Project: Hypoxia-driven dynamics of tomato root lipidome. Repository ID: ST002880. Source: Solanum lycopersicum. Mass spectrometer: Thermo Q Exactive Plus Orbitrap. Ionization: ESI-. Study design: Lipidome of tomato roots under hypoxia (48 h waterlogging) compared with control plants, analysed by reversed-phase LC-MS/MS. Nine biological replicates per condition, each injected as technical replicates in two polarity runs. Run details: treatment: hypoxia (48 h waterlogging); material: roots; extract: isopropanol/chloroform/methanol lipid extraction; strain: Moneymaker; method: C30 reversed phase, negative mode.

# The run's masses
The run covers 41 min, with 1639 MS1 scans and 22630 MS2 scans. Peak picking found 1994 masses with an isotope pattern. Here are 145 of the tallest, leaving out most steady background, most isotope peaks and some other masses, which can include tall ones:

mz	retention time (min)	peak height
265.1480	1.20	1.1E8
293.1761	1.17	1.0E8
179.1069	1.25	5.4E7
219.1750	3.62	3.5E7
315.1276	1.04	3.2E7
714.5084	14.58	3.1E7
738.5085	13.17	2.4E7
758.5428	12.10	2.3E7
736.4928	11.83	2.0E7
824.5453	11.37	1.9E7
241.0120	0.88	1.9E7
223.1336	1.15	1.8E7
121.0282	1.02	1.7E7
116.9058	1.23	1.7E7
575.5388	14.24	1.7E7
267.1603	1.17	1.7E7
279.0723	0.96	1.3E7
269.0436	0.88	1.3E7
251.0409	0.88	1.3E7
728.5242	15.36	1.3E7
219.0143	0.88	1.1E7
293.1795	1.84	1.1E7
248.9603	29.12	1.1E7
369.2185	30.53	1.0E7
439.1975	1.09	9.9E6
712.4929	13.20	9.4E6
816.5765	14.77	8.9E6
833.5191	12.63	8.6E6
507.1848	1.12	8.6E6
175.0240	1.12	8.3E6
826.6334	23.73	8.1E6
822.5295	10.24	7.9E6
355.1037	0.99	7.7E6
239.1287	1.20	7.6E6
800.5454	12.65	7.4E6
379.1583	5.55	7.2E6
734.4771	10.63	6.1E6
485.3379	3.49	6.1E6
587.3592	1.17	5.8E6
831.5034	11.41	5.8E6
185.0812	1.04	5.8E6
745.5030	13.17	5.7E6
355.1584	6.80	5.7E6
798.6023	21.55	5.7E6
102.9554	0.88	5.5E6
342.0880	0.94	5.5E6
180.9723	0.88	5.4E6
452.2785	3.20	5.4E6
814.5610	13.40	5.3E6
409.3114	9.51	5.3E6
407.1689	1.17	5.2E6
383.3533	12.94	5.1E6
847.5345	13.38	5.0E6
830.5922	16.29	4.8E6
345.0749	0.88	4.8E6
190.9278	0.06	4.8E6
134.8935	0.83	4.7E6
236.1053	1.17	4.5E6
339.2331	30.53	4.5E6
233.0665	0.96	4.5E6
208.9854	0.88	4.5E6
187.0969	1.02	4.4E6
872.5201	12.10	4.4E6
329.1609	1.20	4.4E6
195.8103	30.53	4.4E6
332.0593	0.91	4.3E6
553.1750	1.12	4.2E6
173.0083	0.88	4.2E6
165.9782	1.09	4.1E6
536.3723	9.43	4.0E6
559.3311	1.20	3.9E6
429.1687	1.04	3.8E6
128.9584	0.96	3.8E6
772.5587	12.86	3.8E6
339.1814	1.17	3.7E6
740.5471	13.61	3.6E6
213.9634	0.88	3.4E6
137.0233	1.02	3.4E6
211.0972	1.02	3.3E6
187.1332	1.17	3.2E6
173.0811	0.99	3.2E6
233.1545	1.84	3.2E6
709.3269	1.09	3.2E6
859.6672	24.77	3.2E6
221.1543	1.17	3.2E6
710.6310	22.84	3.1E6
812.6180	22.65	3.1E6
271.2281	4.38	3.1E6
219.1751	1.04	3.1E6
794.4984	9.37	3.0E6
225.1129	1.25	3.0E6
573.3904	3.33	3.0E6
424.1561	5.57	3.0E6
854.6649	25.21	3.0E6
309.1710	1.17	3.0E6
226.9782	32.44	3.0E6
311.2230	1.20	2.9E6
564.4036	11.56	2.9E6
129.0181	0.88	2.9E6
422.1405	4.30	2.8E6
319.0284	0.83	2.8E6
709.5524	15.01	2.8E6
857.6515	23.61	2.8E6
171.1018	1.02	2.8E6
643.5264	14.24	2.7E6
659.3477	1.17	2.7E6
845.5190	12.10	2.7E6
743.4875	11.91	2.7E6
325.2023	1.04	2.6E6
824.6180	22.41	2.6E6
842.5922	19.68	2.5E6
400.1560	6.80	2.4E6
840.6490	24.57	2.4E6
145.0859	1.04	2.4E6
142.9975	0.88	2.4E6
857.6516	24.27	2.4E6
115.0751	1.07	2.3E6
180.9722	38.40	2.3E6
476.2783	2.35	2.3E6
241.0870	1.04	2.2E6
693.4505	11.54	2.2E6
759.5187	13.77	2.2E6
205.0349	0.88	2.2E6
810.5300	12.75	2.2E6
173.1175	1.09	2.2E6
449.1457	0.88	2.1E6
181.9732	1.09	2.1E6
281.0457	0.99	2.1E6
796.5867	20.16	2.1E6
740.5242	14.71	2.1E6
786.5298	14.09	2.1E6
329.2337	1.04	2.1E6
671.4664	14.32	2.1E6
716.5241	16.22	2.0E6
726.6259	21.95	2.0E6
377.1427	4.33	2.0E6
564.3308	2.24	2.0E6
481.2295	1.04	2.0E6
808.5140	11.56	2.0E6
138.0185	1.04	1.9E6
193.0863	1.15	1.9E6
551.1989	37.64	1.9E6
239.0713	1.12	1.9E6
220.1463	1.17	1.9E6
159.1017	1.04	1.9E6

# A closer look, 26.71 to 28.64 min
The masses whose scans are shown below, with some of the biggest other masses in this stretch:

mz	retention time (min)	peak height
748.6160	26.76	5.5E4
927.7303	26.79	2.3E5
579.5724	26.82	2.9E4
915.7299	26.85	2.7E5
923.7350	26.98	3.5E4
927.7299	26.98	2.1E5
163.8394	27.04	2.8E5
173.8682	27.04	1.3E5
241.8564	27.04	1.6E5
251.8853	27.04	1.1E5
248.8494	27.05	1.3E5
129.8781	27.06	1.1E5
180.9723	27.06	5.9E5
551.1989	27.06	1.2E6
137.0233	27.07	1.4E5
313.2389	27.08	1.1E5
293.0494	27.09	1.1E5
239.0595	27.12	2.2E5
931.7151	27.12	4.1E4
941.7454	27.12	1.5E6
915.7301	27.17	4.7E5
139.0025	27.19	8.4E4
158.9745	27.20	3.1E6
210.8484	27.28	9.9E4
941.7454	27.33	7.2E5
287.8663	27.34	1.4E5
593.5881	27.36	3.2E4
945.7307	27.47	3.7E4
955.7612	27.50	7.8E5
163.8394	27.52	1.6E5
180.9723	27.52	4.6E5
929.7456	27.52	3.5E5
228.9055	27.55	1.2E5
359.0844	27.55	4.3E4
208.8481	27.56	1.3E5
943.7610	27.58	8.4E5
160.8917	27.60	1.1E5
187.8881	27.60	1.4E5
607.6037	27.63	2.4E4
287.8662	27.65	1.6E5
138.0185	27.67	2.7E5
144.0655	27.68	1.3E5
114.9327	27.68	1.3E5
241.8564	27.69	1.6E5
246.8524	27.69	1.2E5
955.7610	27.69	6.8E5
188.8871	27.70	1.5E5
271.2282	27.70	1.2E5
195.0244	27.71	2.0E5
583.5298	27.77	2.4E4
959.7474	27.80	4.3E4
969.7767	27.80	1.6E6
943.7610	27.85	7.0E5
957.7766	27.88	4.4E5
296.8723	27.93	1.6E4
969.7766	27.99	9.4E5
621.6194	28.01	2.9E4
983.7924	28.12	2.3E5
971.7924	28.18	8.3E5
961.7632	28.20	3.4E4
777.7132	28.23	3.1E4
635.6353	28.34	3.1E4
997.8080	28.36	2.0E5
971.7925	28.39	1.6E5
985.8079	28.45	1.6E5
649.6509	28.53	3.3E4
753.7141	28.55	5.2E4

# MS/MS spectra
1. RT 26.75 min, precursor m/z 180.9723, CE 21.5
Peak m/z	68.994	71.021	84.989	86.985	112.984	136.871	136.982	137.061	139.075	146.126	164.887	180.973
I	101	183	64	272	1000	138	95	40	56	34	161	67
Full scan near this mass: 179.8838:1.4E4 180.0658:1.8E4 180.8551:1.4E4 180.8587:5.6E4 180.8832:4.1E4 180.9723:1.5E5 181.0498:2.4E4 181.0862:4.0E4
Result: Likely inorganic or metal-containing ion. Confidence 0.80. The spectrum may be mixed.

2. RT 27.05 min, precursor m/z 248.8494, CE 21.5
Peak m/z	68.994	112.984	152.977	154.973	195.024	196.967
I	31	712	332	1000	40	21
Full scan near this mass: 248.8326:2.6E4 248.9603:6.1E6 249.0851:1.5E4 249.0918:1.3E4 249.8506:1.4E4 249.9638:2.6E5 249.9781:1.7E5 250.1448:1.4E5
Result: Likely inorganic or metal-containing ion. Confidence 0.80. The spectrum may be mixed.

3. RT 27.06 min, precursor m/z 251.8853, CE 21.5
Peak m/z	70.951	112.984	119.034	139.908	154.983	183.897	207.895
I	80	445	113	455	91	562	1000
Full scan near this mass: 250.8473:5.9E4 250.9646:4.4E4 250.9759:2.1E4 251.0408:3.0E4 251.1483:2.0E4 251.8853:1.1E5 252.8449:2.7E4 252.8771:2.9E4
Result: Likely inorganic or metal-containing ion. Confidence 0.80.

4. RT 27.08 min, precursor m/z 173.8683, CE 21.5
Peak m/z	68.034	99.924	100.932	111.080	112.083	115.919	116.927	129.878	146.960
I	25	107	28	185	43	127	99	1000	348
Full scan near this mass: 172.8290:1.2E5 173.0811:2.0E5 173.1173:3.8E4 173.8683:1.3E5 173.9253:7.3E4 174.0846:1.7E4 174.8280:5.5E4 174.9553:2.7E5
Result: Likely inorganic or metal-containing ion. Confidence 0.80.

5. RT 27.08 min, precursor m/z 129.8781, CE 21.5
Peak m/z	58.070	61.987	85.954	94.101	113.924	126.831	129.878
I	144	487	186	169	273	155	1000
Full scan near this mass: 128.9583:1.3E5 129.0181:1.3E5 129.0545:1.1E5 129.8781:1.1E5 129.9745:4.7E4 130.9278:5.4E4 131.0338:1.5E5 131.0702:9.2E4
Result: Likely inorganic or metal-containing ion. Confidence 0.65.

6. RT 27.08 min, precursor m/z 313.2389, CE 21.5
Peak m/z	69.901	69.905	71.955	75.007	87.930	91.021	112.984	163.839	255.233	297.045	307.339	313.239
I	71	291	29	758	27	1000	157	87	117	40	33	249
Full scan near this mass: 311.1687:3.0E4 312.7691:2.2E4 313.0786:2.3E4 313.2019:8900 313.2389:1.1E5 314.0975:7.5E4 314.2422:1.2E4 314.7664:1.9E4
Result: Ion C18H33O4-, likely [M-H]- of C18H34O4; structure open. Some main peaks are unassigned, so the spectrum may be mixed.

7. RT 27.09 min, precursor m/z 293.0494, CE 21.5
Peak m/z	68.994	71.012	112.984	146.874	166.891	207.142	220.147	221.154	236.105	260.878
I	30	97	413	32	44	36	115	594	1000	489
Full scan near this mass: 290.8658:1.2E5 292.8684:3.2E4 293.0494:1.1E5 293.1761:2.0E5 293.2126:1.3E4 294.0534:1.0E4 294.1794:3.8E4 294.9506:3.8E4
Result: Likely inorganic or metal-containing ion. Confidence 0.80. The spectrum may be mixed.

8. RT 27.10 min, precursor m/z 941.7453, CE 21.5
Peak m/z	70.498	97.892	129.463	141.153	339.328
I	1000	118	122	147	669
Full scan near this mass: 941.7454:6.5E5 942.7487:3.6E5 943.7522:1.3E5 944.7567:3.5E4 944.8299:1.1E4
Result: Tentative composition C58H101O9-. Some main peaks are unassigned, so the spectrum may be mixed.

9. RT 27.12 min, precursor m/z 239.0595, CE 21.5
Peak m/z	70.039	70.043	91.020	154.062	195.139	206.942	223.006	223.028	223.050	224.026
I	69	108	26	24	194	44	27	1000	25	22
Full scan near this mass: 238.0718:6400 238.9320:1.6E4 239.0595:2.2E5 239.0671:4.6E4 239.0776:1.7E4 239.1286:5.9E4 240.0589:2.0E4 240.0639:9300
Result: Candidate ion formulas, none certain: C8H15O6S- 0.26.

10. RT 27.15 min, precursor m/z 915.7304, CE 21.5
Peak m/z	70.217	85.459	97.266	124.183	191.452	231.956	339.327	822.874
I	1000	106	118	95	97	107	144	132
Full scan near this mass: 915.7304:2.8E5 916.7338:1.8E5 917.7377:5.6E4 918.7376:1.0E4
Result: Tentative composition C56H99O9-. Some main peaks are unassigned, so the spectrum may be mixed.

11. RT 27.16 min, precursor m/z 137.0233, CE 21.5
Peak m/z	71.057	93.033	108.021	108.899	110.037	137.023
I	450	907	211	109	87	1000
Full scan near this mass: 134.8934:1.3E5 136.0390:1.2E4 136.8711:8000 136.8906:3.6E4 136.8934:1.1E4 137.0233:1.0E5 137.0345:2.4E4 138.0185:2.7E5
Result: Likely inorganic or metal-containing ion. This scan alone may not settle the call. Confidence 0.78.

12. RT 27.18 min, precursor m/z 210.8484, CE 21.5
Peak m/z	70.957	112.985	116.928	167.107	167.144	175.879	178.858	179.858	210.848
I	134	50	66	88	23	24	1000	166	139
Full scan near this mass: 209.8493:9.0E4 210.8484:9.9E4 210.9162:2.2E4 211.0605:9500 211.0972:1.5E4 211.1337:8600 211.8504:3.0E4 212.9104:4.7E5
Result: Likely inorganic or metal-containing ion. Confidence 0.80.

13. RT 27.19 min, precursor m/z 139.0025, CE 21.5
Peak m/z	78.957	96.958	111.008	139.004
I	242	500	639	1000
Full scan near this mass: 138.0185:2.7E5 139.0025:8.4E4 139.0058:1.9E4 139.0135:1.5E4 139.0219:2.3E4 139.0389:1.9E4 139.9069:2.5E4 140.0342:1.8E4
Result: Ion C6H3O4-, likely [M-H]- of C6H4O4; structure open. The spectrum may be mixed.

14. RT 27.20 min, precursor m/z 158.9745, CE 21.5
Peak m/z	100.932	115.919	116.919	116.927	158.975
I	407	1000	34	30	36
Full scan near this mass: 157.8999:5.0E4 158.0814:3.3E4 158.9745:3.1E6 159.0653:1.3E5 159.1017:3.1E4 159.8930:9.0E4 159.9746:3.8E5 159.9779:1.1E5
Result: Likely inorganic or metal-containing ion. Confidence 0.80.

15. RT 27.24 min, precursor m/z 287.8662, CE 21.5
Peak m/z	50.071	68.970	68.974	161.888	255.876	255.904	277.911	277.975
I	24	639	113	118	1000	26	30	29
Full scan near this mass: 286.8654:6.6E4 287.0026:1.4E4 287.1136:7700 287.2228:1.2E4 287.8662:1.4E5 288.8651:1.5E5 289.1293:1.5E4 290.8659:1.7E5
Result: Likely inorganic or metal-containing ion. Confidence 0.80.

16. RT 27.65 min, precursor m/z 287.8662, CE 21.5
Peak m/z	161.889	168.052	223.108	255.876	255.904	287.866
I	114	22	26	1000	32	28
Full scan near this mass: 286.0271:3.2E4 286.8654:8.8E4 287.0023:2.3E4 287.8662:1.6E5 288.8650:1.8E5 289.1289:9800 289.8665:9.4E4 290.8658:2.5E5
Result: Likely inorganic or metal-containing ion. This scan alone may not settle the call. Confidence 0.78.

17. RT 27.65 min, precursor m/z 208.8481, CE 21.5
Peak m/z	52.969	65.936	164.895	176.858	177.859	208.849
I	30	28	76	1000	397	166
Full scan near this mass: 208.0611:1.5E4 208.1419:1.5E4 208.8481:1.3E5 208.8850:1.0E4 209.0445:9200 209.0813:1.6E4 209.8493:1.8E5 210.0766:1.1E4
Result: Likely inorganic or metal-containing ion. Confidence 0.80.

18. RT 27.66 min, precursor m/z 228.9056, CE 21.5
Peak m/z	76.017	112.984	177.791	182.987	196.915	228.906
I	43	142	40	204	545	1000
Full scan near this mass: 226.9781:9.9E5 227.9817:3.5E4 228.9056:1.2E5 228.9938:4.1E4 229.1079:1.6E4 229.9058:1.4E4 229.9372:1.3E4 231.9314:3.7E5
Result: Likely inorganic or metal-containing ion. Confidence 0.80.

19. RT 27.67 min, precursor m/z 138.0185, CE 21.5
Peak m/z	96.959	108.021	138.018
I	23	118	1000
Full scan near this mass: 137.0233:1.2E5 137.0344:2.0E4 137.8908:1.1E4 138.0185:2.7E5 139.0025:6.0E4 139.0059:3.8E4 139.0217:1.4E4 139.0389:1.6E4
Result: Likely inorganic or metal-containing ion. This scan alone may not settle the call. Confidence 0.78.

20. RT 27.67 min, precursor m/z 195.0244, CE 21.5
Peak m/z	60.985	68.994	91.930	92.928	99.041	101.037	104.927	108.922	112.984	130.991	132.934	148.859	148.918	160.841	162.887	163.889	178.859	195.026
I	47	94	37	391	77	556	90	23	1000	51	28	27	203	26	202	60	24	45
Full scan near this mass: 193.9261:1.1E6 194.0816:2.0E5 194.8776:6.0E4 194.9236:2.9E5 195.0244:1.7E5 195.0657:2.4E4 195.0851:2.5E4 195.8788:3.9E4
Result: Likely inorganic or metal-containing ion. Confidence 0.80. The spectrum may be mixed.

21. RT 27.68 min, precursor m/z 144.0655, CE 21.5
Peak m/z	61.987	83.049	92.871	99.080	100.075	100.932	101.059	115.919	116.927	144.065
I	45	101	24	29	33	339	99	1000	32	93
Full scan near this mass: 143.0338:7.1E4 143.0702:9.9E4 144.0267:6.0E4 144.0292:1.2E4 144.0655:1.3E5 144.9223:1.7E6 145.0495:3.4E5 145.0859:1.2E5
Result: Likely inorganic or metal-containing ion. Confidence 0.80.

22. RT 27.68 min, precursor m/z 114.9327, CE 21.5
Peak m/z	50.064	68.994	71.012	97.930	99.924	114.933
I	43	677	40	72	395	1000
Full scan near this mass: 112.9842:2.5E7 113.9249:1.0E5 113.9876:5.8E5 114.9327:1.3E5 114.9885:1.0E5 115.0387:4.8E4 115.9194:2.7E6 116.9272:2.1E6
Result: Likely inorganic or metal-containing ion. This scan alone may not settle the call. Confidence 0.78. The spectrum may be mixed.

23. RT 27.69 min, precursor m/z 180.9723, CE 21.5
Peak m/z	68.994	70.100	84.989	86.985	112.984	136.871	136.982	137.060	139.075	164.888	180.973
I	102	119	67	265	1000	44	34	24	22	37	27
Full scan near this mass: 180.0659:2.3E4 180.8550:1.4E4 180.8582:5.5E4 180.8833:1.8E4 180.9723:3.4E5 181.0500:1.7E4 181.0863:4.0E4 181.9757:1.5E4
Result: Likely inorganic or metal-containing ion. Confidence 0.80.

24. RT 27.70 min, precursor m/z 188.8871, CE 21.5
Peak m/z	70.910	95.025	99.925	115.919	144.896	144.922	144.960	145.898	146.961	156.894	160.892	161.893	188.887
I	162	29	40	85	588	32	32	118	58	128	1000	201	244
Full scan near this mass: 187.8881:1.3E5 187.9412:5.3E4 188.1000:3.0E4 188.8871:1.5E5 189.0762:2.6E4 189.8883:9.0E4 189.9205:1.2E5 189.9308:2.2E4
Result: Likely inorganic or metal-containing ion. Confidence 0.80.

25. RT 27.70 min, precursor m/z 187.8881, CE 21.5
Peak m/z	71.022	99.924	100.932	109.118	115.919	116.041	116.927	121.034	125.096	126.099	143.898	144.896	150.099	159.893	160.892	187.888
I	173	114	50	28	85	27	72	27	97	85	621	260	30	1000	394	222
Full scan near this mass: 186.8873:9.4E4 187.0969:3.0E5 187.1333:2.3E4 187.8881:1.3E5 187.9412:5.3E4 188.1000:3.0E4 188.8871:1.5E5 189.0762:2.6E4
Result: Likely inorganic or metal-containing ion. Confidence 0.80.

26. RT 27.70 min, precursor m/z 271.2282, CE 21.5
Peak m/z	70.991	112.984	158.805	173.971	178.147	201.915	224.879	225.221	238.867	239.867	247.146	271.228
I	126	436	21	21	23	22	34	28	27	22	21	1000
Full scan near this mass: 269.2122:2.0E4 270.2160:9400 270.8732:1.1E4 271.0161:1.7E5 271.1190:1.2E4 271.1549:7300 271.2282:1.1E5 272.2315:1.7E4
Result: Tentative composition C16H31O3-. The spectrum may be mixed.

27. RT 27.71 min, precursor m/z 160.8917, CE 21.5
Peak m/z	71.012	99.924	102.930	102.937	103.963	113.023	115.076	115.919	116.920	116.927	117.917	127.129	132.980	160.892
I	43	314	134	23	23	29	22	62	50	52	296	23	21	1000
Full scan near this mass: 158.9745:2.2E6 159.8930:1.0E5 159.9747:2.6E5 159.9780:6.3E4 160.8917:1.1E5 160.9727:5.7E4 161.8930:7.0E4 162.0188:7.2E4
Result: Likely inorganic or metal-containing ion. Confidence 0.80. The spectrum may be mixed.

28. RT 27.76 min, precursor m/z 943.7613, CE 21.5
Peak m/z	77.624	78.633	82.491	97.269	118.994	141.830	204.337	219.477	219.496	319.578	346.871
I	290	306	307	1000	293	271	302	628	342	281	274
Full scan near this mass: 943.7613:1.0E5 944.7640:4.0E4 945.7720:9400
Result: Tentative composition C58H103O9-. This scan alone may not settle the call. Some main peaks are unassigned, so the spectrum may be mixed.

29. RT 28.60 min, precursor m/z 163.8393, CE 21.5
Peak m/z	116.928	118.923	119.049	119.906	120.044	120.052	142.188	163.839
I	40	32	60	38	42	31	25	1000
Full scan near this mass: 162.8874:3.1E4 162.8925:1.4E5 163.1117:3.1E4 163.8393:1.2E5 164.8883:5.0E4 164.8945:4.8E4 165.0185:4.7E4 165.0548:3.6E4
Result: Likely inorganic or metal-containing ion. This scan alone may not settle the call. Confidence 0.78.

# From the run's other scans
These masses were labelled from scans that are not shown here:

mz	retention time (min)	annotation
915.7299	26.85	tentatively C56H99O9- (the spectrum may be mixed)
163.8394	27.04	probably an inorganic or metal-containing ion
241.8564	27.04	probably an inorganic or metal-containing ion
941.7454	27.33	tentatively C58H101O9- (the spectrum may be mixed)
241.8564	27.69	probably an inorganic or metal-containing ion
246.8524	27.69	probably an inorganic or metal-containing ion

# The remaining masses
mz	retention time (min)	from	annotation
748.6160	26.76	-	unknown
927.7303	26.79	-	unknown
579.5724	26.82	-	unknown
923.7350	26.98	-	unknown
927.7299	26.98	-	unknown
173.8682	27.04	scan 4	probably an inorganic or metal-containing ion
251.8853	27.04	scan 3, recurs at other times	probably an inorganic or metal-containing ion (perhaps background, or a peak's tail)
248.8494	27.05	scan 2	probably an inorganic or metal-containing ion
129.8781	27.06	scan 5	probably an inorganic or metal-containing ion
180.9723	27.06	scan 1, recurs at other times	probably an inorganic or metal-containing ion (perhaps background, or a peak's tail)
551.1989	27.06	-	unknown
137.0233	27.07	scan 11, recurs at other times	probably an inorganic or metal-containing ion (perhaps background, or a peak's tail)
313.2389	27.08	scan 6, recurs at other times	probably C18H34O4 [M-H]- (the spectrum may be mixed) (perhaps background, or a peak's tail)
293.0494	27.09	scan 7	probably an inorganic or metal-containing ion
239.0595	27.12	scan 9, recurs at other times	unknown (perhaps background, or a peak's tail)
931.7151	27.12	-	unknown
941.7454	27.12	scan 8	tentatively C58H101O9- (the spectrum may be mixed)
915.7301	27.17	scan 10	tentatively C56H99O9- (the spectrum may be mixed)
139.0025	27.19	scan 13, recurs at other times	probably C6H4O4 [M-H]- (the spectrum may be mixed) (perhaps background, or a peak's tail)
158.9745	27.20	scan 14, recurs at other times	probably an inorganic or metal-containing ion (perhaps background, or a peak's tail)
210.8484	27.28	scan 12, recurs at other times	probably an inorganic or metal-containing ion (perhaps background, or a peak's tail)
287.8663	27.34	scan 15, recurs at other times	probably an inorganic or metal-containing ion (perhaps background, or a peak's tail)
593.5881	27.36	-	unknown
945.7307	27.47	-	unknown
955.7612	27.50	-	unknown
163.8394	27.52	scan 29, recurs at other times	probably an inorganic or metal-containing ion (perhaps background, or a peak's tail)
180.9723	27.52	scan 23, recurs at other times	probably an inorganic or metal-containing ion (perhaps background, or a peak's tail)
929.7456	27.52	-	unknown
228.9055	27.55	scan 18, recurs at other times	probably an inorganic or metal-containing ion (perhaps background, or a peak's tail)
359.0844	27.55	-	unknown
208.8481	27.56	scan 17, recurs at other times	probably an inorganic or metal-containing ion (perhaps background, or a peak's tail)
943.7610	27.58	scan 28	tentatively C58H103O9- (the spectrum may be mixed)
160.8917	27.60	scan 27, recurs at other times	probably an inorganic or metal-containing ion (perhaps background, or a peak's tail)
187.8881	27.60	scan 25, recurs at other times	probably an inorganic or metal-containing ion (perhaps background, or a peak's tail)
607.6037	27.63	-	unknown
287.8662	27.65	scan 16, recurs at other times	probably an inorganic or metal-containing ion (perhaps background, or a peak's tail)
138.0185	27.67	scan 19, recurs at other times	probably an inorganic or metal-containing ion (perhaps background, or a peak's tail)
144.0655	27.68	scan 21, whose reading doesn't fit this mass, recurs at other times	unknown (perhaps background, or a peak's tail)
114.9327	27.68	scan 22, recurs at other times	probably an inorganic or metal-containing ion (perhaps background, or a peak's tail)
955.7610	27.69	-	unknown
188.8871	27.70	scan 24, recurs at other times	probably an inorganic or metal-containing ion (perhaps background, or a peak's tail)
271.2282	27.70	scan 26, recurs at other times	tentatively C16H31O3- (the spectrum may be mixed) (perhaps background, or a peak's tail)
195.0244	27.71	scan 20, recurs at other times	probably an inorganic or metal-containing ion (perhaps background, or a peak's tail)
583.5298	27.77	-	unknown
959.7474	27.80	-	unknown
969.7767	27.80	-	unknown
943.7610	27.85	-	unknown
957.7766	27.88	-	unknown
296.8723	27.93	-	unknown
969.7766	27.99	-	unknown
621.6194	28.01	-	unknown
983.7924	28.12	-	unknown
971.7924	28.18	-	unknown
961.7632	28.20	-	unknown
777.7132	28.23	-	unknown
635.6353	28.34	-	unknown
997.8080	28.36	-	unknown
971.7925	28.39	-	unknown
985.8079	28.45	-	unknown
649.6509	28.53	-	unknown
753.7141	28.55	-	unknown